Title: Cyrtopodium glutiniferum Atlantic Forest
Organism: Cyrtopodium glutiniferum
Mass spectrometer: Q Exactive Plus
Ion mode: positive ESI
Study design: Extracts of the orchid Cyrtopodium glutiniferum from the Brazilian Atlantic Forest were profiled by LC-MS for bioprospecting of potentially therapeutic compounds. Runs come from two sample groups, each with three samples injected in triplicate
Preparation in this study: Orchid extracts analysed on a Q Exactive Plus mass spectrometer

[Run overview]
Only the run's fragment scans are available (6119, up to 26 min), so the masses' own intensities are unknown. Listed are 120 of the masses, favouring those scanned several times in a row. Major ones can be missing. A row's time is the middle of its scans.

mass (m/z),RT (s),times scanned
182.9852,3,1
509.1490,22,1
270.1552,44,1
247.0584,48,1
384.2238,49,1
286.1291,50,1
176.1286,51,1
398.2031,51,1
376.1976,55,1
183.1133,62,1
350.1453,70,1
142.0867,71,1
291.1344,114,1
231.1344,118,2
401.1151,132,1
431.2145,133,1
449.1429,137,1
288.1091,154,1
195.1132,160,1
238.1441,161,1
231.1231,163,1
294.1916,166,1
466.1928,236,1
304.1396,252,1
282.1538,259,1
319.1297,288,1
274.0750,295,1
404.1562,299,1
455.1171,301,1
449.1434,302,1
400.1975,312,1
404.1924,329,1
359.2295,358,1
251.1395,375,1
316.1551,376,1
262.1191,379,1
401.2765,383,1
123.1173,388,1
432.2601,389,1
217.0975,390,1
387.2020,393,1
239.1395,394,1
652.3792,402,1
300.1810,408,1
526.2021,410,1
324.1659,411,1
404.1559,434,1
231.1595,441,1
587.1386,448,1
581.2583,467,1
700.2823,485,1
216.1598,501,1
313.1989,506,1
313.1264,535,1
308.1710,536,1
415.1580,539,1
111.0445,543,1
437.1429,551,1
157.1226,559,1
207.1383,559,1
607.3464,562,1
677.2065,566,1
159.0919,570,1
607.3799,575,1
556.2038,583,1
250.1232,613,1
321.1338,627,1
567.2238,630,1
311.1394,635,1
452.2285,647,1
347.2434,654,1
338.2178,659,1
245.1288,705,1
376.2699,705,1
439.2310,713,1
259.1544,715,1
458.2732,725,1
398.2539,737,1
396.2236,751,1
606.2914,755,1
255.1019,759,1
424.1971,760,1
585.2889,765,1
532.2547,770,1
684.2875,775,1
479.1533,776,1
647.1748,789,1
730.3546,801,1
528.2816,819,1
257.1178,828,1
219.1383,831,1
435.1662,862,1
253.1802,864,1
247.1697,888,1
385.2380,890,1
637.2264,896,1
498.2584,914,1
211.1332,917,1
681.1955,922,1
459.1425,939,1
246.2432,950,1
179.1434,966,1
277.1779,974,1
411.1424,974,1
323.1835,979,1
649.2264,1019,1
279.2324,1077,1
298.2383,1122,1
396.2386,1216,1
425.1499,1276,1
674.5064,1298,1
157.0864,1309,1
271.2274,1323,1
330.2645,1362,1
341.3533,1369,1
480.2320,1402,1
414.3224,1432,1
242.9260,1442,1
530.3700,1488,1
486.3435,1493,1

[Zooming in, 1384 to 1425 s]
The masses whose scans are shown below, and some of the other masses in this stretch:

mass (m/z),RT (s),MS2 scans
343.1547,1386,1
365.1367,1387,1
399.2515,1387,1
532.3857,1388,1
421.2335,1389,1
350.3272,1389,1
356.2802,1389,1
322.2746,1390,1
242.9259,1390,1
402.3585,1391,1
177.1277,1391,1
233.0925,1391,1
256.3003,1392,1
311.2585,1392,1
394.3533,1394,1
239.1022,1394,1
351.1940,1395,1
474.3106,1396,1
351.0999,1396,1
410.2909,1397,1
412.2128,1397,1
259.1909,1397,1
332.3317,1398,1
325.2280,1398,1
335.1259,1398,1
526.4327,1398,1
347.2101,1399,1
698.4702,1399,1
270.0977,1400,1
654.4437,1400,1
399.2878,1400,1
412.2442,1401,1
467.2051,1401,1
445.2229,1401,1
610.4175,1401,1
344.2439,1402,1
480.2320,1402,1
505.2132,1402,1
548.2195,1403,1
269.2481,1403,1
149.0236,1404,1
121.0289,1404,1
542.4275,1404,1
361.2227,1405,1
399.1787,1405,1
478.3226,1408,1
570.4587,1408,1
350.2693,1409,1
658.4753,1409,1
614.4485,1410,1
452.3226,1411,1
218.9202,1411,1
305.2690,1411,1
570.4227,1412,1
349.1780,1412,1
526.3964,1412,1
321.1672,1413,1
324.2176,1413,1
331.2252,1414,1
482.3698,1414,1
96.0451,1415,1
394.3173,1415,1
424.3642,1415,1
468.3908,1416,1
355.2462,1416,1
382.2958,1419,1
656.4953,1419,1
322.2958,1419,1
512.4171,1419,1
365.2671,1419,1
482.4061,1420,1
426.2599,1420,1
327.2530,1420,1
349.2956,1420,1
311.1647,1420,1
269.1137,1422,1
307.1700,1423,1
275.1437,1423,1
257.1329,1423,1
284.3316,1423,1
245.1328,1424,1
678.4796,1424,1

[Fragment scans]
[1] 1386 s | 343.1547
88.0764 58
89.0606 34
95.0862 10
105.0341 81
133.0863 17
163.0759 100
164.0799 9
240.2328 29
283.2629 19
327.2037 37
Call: [M+H]+ of C20H22O5; best candidate, uncertain: Di(propylene glycol) dibenzoate, CC(COCC(C)OC(=O)c1ccccc1)OC(=O)c1ccccc1.
Chance of each structure for C20H22O5 [M+H]+:
- Di(propylene glycol) dibenzoate, CC(COCC(C)OC(=O)c1ccccc1)OC(=O)c1ccccc1, p=0.60
- 3-(3-benzoyloxypropoxy)propyl benzoate, O=C(OCCCOCCCOC(=O)c1ccccc1)c1ccccc1, p=0.13
- 2-(2-benzoyloxypropoxy)propyl benzoate, CC(COC(=O)c1ccccc1)OCC(C)OC(=O)c1ccccc1, p=0.08
- none of these, p=0.19
Peak assignments:
- 95.0862 C7H11+
- 105.0341 C7H5O+
- 163.0759 C10H11O2+

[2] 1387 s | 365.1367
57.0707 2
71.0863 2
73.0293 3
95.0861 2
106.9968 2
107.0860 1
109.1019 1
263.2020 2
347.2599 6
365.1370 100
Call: Elutes with scan 1, and together they fit one molecule, C20H22O5, as [M+H]+ there and [M+Na]+ here. That would make the ion C20H22NaO5+.
Peak assignments:
- 57.0707 C4H9+
- 71.0863 C5H11+
- 73.0293 C3H5O2+
- 95.0861 C7H11+
- 107.0860 C8H11+
- 109.1019 C8H13+
- 365.1370 C20H22NaO5+ precursor

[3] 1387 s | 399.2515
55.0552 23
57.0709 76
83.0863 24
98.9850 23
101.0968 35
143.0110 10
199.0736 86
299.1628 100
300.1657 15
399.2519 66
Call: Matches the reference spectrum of Tri(butoxyethyl)phosphate. Formula C18H39O7P, ion [M+H]+, structure C(CC)COCCOP(=O)(OCCOCCCC)OCCOCCCC. Belongs to Organic acids and derivatives > Organic phosphoric acids and derivatives.
Peak assignments:
- 55.0552 C4H7+
- 57.0709 C4H9+
- 83.0863 C6H11+
- 98.9850 H4O4P+
- 101.0968 C6H13O+
- 143.0110 C2H8O5P+
- 199.0736 C6H16O5P+
- 299.1628 C12H28O6P+
- 399.2519 C18H40O7P+ precursor

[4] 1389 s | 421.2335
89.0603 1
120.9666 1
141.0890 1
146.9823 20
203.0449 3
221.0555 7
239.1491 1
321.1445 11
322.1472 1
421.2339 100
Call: Elutes with scan 3, and the two masses fit one molecule, C18H39O7P, as [M+H]+ there and [M+Na]+ here. So this ion is probably C18H39NaO7P+.
Chance of each structure for C18H39O7P [M+Na]+:
- Tri(butoxyethyl)phosphate, CCCCOCCOP(=O)(OCCOCCCC)OCCOCCCC, p=0.17
- none of these, p=0.83
Peak assignments:
- 89.0603 C4H9O2+
- 141.0890 C6H14NaO2+
- 146.9823 C2H5NaO4P+
- 203.0449 C6H13NaO4P+
- 221.0555 C6H15NaO5P+
- 321.1445 C12H27NaO6P+
- 421.2339 C18H39NaO7P+ precursor

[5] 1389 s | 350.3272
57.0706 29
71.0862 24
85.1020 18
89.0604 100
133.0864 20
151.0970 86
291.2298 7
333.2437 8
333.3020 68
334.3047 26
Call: C19H44NO4+; most likely C19H40O4 as [M+NH4]+. No structure assigned. Class: Organooxygen compounds.
Chance of each structure for C19H40O4 [M+NH4]+:
- 2-[2-(2-tridecoxyethoxy)ethoxy]ethanol, CCCCCCCCCCCCCOCCOCCOCCO, p=0.56
- 2-[2-[2-(11-methyldodecoxy)ethoxy]ethoxy]ethanol, CC(C)CCCCCCCCCCOCCOCCOCCO, p=0.07
- none of these, p=0.37
Peak assignments:
- 57.0706 C4H9+
- 71.0862 C5H11+
- 85.1020 C6H13+
- 151.0970 C6H15O4+
- 333.3020 C19H41O4+ loss of NH3

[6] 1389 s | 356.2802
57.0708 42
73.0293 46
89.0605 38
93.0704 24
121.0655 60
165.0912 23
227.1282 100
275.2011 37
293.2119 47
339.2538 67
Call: C20H38NO4+; most likely C20H34O4 as [M+NH4]+. No structure assigned.
Peak assignments:
- 57.0708 C4H9+
- 73.0293 C3H5O2+
- 93.0704 C7H9+
- 121.0655 C8H9O+
- 165.0912 C10H13O2+
- 227.1282 C12H19O4+
- 293.2119 C18H29O3+

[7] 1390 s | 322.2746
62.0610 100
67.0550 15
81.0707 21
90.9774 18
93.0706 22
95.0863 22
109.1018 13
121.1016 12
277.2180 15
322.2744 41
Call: Level 3: NAE 18:3 | C20H35NO2 | [M+H]+. Double-bond position and branching are not determined.
Peak assignments:
- 62.0610 C2H8NO+
- 67.0550 C5H7+
- 81.0707 C6H9+
- 93.0706 C7H9+
- 95.0863 C7H11+
- 109.1018 C8H13+
- 121.1016 C9H13+
- 277.2180 C18H29O2+ loss of C2H7N
- 322.2744 C20H36NO2+ precursor

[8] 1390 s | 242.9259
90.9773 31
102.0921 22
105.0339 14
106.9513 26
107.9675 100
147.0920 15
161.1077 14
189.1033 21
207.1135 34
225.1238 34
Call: Formula: undetermined. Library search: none.

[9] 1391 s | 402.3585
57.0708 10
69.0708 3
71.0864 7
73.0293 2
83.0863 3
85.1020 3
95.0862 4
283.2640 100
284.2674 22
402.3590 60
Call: Ion formula C23H48NO4+; adduct and structure open.
Chance of each structure for C23H48NO4 [M]+:
- 2-hexadecanoyloxyethyl-bis(2-hydroxyethyl)-methylazanium, CCCCCCCCCCCCCCCC(=O)OCC[N+](C)(CCO)CCO, p=0.37
- none of these, p=0.63
Peak assignments:
- 57.0708 C4H9+
- 71.0864 C5H11+
- 95.0862 C7H11+
- 283.2640 C18H35O2+
- 402.3590 C23H48NO4+ precursor

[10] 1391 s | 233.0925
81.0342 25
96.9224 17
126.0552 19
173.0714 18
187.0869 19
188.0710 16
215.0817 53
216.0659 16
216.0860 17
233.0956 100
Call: Losses from the precursor: NH3 to 216.0659, H2O to 215.0817, CH2O2 to 187.0869, C2H4O2 to 173.0714. Formula candidates: C12H13N2O3+ 0.92. Top candidate: [M+H]+ of C12H12N2O3. If C12H13N2O3+: fragment formulas: 216.0659 C12H10NO3+, 215.0817 C12H11N2O2+, 188.0710 C11H10NO2+, 187.0869 C11H11N2O+, 173.0714 C10H9N2O+, 126.0552 C6H8NO2+, 81.0342 C5H5O+. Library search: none.

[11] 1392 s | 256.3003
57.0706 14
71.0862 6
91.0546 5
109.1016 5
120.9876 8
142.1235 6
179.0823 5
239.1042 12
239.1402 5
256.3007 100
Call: Ion formula C17H38N+; adduct and structure open.

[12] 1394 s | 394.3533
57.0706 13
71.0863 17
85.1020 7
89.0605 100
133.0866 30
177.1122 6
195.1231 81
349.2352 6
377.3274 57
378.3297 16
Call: C21H48NO5+; most likely C21H44O5 as [M+NH4]+. No structure assigned. Class: Organooxygen compounds.
Peak assignments:
- 57.0706 C4H9+
- 71.0863 C5H11+
- 85.1020 C6H13+
- 195.1231 C8H19O5+
- 377.3274 C21H45O5+ loss of NH3

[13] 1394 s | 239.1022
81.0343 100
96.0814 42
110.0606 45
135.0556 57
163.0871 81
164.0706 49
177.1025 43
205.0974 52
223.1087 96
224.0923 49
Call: Ion formula C11H15N2O4+; adduct and structure open.
Peak assignments:
- 81.0343 C5H5O+
- 96.0814 C6H10N+
- 110.0606 C6H8NO+
- 135.0556 C7H7N2O+
- 163.0871 C9H11N2O+ loss of C2H4O3
- 164.0706 C9H10NO2+ loss of C2H5NO2
- 177.1025 C10H13N2O+ loss of CH2O3

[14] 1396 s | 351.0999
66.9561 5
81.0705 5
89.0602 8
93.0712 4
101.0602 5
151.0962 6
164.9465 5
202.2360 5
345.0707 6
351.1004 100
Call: Best ion formula, uncertain: C19H20KO4+. This ion alone may not settle the call.

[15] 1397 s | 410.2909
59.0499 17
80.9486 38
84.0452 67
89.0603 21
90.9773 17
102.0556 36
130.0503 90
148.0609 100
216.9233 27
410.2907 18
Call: C23H40NO5+; most likely C23H39NO5 as [M+H]+. No structure assigned. Class: Carboxylic acids and derivatives.
Peak assignments:
- 59.0499 C3H7O+
- 84.0452 C4H6NO+
- 102.0556 C4H8NO2+
- 130.0503 C5H8NO3+
- 148.0609 C5H10NO4+
- 410.2907 C23H40NO5+ precursor

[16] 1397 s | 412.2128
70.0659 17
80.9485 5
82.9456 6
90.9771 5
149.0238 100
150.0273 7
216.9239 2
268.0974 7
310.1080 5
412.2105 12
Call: C24H30NO5+; most likely C24H29NO5 as [M+H]+. No structure assigned. Class: Benzene and substituted derivatives.
Peak assignments:
- 70.0659 C4H8N+
- 149.0238 C8H5O3+
- 268.0974 C16H14NO3+
- 412.2105 C24H30NO5+ precursor

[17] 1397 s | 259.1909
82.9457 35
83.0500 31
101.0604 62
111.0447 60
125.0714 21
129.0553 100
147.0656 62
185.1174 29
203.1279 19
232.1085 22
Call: C14H27O4+; most likely C14H26O4 as [M+H]+. No structure assigned.
Chance of each structure for C14H26O4 [M+H]+:
- dibutyladipate, CCCCOC(=O)CCCCC(=O)OCCCC, p=0.15
- Diisobutyl adipate, CC(C)COC(=O)CCCCC(=O)OCC(C)C, p=0.11
- none of these, p=0.74
Peak assignments:
- 83.0500 C5H7O+
- 101.0604 C5H9O2+
- 111.0447 C6H7O2+
- 129.0553 C6H9O3+
- 147.0656 C6H11O4+
- 185.1174 C10H17O3+ loss of C4H10O

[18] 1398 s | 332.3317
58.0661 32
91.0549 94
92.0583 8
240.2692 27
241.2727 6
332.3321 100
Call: [M]+ of C23H42N: Benzyl-dimethyl-tetradecylammonium, CCCCCCCCCCCCCC[N+](C)(C)Cc1ccccc1, or an isomer much like it. Class: Benzene and substituted derivatives.
Peak assignments:
- 58.0661 C3H8N+
- 91.0549 C7H7+
- 240.2692 C16H34N+ loss of C7H8
- 332.3321 C23H42N+ precursor

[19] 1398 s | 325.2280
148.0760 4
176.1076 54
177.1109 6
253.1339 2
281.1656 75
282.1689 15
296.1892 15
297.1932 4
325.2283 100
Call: Ion formula C21H29N2O+; adduct and structure open. Class: Benzene and substituted derivatives.
Peak assignments:
- 148.0760 C9H10NO+
- 176.1076 C11H14NO+
- 281.1656 C18H21N2O+ loss of C3H8
- 296.1892 C19H24N2O+•
- 325.2283 C21H29N2O+ precursor

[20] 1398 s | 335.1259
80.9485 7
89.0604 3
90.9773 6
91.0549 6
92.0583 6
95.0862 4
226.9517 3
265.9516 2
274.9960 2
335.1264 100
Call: Ion formula C19H20NaO4+; adduct and structure open. This ion alone may not settle the call.

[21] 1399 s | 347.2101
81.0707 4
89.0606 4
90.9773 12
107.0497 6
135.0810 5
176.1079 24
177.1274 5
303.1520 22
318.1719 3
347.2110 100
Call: Likely CCN(CC)c1ccc(C(=O)c2ccc(N(CC)CC)cc2)cc1 (C21H28N2O, [M+Na]+). Class: Benzene and substituted derivatives. This ion alone may not settle the call.
Peak assignments:
- 81.0707 C6H9+
- 107.0497 C7H7O+
- 135.0810 C9H11O+
- 176.1079 C11H14NO+ (piece *C(=O)c1ccc(N(CC)CC)cc1)
- 177.1274 C12H17O+
- 318.1719 C19H23N2NaO+•
- 347.2110 C21H28N2NaO+ precursor

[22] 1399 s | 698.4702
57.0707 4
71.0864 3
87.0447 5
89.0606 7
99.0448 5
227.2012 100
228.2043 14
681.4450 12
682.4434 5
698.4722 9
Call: C34H68NO13+; most likely C34H64O13 as [M+NH4]+. No structure assigned.
Chance of each structure for C34H64O13 [M+NH4]+:
- CCCCCCCCCCCC(=O)OCCOCCOCCOCCOCCOCCOCCOCCOC(=O)CCCCC(=O)O, p=0.10
- none of these, p=0.90
Peak assignments:
- 57.0707 C4H9+
- 87.0447 C4H7O2+
- 89.0606 C4H9O2+
- 99.0448 C5H7O2+
- 227.2012 C14H27O2+
- 681.4450 C34H65O13+ loss of NH3
- 698.4722 C34H68NO13+ precursor

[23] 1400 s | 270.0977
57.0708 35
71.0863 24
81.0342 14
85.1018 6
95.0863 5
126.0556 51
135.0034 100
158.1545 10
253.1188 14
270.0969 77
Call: Best ion formula, uncertain: C12H16NO6+. This spectrum alone may not be enough to confirm it.
Peak assignments:
- 57.0708 C4H9+
- 71.0863 C5H11+
- 81.0342 C5H5O+
- 85.1018 C6H13+
- 95.0863 C7H11+
- 126.0556 C6H8NO2+
- 270.0969 C12H16NO6+ precursor

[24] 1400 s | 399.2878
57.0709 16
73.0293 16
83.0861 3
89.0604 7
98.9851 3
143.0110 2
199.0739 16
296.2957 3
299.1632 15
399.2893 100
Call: Small ions: 89.0604 C4H9O2+, 83.0861 C6H11+, 73.0293 C3H5O2+. Often a marker: 89.0604 (polyethylene glycol unit); isomers are possible. Formula: undetermined. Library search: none.

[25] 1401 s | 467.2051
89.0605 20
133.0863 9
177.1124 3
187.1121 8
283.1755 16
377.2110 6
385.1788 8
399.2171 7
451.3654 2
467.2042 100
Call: Best ion formula, uncertain: C25H32NaO7+. Class: Prenol lipids. This ion alone may not settle the call.
Peak assignments:
- 187.1121 C13H15O+
- 377.2110 C23H30NaO3+ loss of C2H2O4
- 467.2042 C25H32NaO7+ precursor

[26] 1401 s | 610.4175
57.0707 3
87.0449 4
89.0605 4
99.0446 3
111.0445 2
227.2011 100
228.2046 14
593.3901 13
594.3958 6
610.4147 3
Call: C30H60NO11+; most likely C30H56O11 as [M+NH4]+. No structure assigned.
Chance of each structure for C30H56O11 [M+NH4]+:
- CCCCCCCCCCCC(=O)OCCOCCOCCOCCOCCOCCOC(=O)CCCCC(=O)O, p=0.16
- none of these, p=0.84
Peak assignments:
- 87.0449 C4H7O2+
- 89.0605 C4H9O2+
- 227.2011 C14H27O2+
- 610.4147 C30H60NO11+ precursor

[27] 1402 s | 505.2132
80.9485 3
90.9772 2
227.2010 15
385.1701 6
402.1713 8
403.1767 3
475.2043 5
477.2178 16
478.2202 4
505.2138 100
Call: Losses from the precursor: CH2O to 475.2043. Formula candidates: C24H33N4O6S+ 0.09. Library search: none.

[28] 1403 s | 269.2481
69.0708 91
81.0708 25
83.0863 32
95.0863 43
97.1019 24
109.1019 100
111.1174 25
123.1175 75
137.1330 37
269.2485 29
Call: C17H33O2+; most likely C17H32O2 as [M+H]+. No structure assigned.
Chance of each structure for C17H32O2 [M+H]+:
- CC(O)CC1C(C)(O)CCC2C(C)(C)CCCC21C, p=0.16
- none of these, p=0.84
Peak assignments:
- 69.0708 C5H9+
- 81.0708 C6H9+
- 83.0863 C6H11+
- 95.0863 C7H11+
- 97.1019 C7H13+
- 109.1019 C8H13+
- 111.1174 C8H15+
- 123.1175 C9H15+
- 137.1330 C10H17+
- 269.2485 C17H33O2+ precursor

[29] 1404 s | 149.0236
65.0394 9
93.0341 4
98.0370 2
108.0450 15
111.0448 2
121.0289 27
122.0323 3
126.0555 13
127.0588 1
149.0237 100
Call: Ion formula C8H5O3+; adduct and structure open.
Peak assignments:
- 65.0394 C5H5+ loss of C3O3
- 93.0341 C6H5O+ loss of C2O2
- 121.0289 C7H5O2+ loss of CO
- 149.0237 C8H5O3+ precursor

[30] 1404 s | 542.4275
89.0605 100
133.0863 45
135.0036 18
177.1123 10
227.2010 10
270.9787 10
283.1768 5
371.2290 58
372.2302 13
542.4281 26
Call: C27H60NO9+; most likely C27H56O9 as [M+NH4]+. No structure assigned. Class: Organooxygen compounds.
Chance of each structure for C27H56O9 [M+NH4]+:
- CCCCCCCCCCCOCCOCCOCCOCCOCCOCCOCCOCCO, p=0.18
- CCCCCCCCCC(C)OCCOCCOCCOCCOCCOCCOCCOCCO (in silico), p=0.10
- CCCCCCCCC(CC)OCCOCCOCCOCCOCCOCCOCCOCCO (in silico), p=0.04
- none of these, p=0.68
Peak assignments:
- 89.0605 C4H9O2+
- 133.0863 C6H13O3+
- 177.1123 C8H17O4+
- 227.2010 C14H27O2+
- 283.1768 C12H27O7+
- 371.2290 C16H35O9+
- 542.4281 C27H60NO9+ precursor

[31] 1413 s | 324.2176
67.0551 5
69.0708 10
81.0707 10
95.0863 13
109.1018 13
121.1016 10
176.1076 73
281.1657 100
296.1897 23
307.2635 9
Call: Best ion formula, uncertain: C18H30NO4+. This spectrum alone may not be enough to confirm it. Much of the strong signal is not assigned to this ion.

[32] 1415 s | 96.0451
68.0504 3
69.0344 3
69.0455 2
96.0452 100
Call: Best ion formula, uncertain: C5H6NO+.
Peak assignments:
- 68.0504 C4H6N+ loss of CO
- 69.0344 C4H5O+ loss of HCN
- 96.0452 C5H6NO+ precursor

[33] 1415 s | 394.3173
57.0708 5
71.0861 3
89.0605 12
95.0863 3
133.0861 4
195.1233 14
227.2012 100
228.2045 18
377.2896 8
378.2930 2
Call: C20H44NO6+; most likely C20H40O6 as [M+NH4]+. No structure assigned. Much of the strong signal is not assigned to this ion.

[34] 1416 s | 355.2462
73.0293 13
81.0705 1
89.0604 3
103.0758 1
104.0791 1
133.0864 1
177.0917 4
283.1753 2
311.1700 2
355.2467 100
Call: Tentatively 2-[2-(2-hydroxyethoxy)ethoxy]ethyl dodecanoate, CCCCCCCCCCCC(=O)OCCOCCOCCO or a related isomer (C18H36O5, [M+Na]+). Class: Fatty Acyls. This ion alone may not settle the call.
Peak assignments:
- 73.0293 C3H5O2+
- 81.0705 C6H9+
- 103.0758 C5H11O2+
- 355.2467 C18H36NaO5+ precursor

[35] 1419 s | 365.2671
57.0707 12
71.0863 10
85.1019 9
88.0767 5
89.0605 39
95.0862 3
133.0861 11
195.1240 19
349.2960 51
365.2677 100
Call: Best ion formula, uncertain: C20H38NaO4+.
Peak assignments:
- 57.0707 C4H9+
- 71.0863 C5H11+
- 85.1019 C6H13+
- 95.0862 C7H11+
- 365.2677 C20H38NaO4+ precursor

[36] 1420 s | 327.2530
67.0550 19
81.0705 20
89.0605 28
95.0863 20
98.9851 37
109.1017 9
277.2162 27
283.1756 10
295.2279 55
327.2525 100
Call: Losses from the precursor: CH4O to 295.2279. Small ions: 109.1017 C8H13+, 95.0863 C7H11+, 89.0605 C4H9O2+, 81.0705 C6H9+, 67.0550 C5H7+. Often a marker: 89.0605 (polyethylene glycol unit); isomers are possible. Formula: undetermined. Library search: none.

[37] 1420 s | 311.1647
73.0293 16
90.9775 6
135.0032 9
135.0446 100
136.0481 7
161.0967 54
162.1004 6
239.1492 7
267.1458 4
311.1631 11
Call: Likely Avobenzone, COc1ccc(C(=O)CC(=O)c2ccc(C(C)(C)C)cc2)cc1 or a close isomer (C20H22O3, [M+H]+). Class: Linear 1,3-diarylpropanoids.
Chance of each structure for C20H22O3 [M+H]+:
- Avobenzone, COc1ccc(C(=O)CC(=O)c2ccc(C(C)(C)C)cc2)cc1, p=0.46
- none of these, p=0.54
Peak assignments:
- 73.0293 C3H5O2+
- 135.0446 C8H7O2+
- 161.0967 C11H13O+
- 311.1631 C20H23O3+ precursor

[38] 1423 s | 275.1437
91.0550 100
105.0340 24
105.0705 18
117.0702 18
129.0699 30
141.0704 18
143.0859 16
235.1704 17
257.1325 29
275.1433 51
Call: C20H19O+; most likely C20H18O as [M+H]+. No structure assigned.
Peak assignments:
- 91.0550 C7H7+
- 105.0340 C7H5O+
- 105.0705 C8H9+
- 117.0702 C9H9+
- 129.0699 C10H9+
- 141.0704 C11H9+
- 143.0859 C11H11+
- 275.1433 C20H19O+ precursor

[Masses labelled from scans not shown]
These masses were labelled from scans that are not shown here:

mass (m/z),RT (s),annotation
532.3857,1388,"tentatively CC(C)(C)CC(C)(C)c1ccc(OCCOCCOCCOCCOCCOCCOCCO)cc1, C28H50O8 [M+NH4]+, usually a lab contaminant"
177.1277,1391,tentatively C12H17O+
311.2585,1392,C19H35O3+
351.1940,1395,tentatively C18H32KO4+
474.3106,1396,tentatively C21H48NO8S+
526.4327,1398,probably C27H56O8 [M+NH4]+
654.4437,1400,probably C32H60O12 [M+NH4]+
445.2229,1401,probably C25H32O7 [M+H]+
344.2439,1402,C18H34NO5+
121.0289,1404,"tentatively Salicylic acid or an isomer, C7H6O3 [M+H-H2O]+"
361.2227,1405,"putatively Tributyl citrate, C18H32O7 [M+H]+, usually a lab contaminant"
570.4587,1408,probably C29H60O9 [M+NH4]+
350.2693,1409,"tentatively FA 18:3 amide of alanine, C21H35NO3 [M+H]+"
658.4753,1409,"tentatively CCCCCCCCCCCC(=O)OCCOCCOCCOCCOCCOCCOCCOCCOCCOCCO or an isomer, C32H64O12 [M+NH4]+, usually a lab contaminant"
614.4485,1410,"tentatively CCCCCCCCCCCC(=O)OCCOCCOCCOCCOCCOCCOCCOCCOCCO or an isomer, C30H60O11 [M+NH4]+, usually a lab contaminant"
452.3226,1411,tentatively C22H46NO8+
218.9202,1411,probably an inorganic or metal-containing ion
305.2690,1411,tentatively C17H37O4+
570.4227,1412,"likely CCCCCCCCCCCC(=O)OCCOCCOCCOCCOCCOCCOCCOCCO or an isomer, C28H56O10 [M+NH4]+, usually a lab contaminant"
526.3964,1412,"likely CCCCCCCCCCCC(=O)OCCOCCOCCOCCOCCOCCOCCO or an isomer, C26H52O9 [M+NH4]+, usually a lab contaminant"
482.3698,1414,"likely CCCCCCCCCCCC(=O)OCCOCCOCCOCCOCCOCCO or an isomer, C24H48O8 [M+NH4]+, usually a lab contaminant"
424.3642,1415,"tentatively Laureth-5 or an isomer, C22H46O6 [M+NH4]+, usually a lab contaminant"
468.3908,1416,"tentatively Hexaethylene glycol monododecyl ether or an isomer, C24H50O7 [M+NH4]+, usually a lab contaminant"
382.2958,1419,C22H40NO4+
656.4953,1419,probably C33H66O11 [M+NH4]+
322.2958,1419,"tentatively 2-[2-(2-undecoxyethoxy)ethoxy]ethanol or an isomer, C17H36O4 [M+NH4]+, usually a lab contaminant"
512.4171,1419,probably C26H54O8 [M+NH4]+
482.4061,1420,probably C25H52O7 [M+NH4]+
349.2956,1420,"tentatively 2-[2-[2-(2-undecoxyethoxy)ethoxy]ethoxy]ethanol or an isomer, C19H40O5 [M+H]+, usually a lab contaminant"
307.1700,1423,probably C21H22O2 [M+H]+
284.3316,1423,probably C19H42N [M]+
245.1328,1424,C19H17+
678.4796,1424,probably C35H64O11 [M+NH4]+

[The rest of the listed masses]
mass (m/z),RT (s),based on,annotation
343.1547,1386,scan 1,"tentatively Di(propylene glycol) dibenzoate, C20H22O5 [M+H]+, usually a lab contaminant"
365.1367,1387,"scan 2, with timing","probably [M+Na]+ of the molecule that gives 343.1547 (tentatively Di(propylene glycol) dibenzoate), usually a lab contaminant"
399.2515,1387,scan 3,"putatively Tri(butoxyethyl)phosphate, C18H39O7P [M+H]+, usually a lab contaminant"
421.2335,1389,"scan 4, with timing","probably [M+Na]+ of the molecule that gives 399.2515 (putatively Tri(butoxyethyl)phosphate), usually a lab contaminant"
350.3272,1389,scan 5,probably C19H40O4 [M+NH4]+
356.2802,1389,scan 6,probably C20H34O4 [M+NH4]+
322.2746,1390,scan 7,"NAE 18:3, C20H35NO2 [M+H]+"
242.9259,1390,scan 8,unassigned
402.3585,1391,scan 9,C23H48NO4+
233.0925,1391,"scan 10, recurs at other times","unassigned (perhaps background, or a peak's tail)"
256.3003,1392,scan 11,probably C17H38N+
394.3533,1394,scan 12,probably C21H44O5 [M+NH4]+
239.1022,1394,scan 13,C11H15N2O4+
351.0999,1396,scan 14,tentatively C19H20KO4+
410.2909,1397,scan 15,probably C23H39NO5 [M+H]+
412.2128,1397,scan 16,probably C24H29NO5 [M+H]+
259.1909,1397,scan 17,probably C14H26O4 [M+H]+
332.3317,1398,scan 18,"Benzyl-dimethyl-tetradecylammonium or an isomer, C23H42N [M]+, usually a lab contaminant"
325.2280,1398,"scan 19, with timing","probably [M+H]+ of the molecule that gives 347.2101 (likely CCN(CC)c1ccc(C(=O)c2ccc(N(CC)CC)cc2)cc1), usually a lab contaminant"
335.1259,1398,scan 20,probably C19H20NaO4+
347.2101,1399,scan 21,"likely CCN(CC)c1ccc(C(=O)c2ccc(N(CC)CC)cc2)cc1, C21H28N2O [M+Na]+, usually a lab contaminant"
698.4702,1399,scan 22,probably C34H64O13 [M+NH4]+
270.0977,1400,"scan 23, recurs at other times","tentatively C12H16NO6+ (perhaps background, or a peak's tail)"
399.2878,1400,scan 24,unassigned
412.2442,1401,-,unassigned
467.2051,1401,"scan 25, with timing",probably [M+Na]+ of the molecule that gives 445.2229 (C25H32O7)
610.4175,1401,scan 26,probably C30H56O11 [M+NH4]+
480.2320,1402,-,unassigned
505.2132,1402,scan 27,unassigned
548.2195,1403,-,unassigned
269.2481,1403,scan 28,probably C17H32O2 [M+H]+
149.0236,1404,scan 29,C8H5O3+
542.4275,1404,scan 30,probably C27H56O9 [M+NH4]+
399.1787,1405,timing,"probably [M+K]+ of the molecule that gives 361.2227 (putatively Tributyl citrate), usually a lab contaminant"
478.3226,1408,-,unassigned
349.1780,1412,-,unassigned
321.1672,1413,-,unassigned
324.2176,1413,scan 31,tentatively C18H30NO4+ (the spectrum may be mixed)
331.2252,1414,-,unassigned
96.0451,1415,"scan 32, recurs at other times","tentatively C5H6NO+ (perhaps background, or a peak's tail)"
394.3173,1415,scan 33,probably C20H40O6 [M+NH4]+ (the spectrum may be mixed)
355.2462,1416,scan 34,"tentatively 2-[2-(2-hydroxyethoxy)ethoxy]ethyl dodecanoate or an isomer, C18H36O5 [M+Na]+, usually a lab contaminant"
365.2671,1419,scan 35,tentatively C20H38NaO4+
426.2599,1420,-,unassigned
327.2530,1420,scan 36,unassigned
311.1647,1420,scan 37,"likely Avobenzone or an isomer, C20H22O3 [M+H]+"
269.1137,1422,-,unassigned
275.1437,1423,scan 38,probably C20H18O [M+H]+
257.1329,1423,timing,probably [M+H-H2O]+ of the molecule that gives 275.1437 (C20H18O)

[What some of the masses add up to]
- At 1386 s, 2 masses probably come from one molecule, tentatively Di(propylene glycol) dibenzoate (C20H22O5), usually a lab contaminant: 343.1547 [M+H]+ and 365.1367 [M+Na]+.
- At 1387 s, 2 masses probably come from one molecule, putatively Tri(butoxyethyl)phosphate (C18H39O7P), usually a lab contaminant: 399.2515 [M+H]+ and 421.2335 [M+Na]+.
- At 1399 s, 2 masses probably come from one molecule, likely CCN(CC)c1ccc(C(=O)c2ccc(N(CC)CC)cc2)cc1 (C21H28N2O), usually a lab contaminant: 347.2101 [M+Na]+ and 325.2280 [M+H]+.
- At 1401 s, 2 masses probably come from one molecule, C25H32O7: 445.2229 [M+H]+ and 467.2051 [M+Na]+.
- At 1405 s, 2 masses probably come from one molecule, putatively Tributyl citrate (C18H32O7), usually a lab contaminant: 361.2227 [M+H]+ and 399.1787 [M+K]+.
- At 1423 s, 2 masses probably come from one molecule, C20H18O: 275.1437 [M+H]+ and 257.1329 [M+H-H2O]+.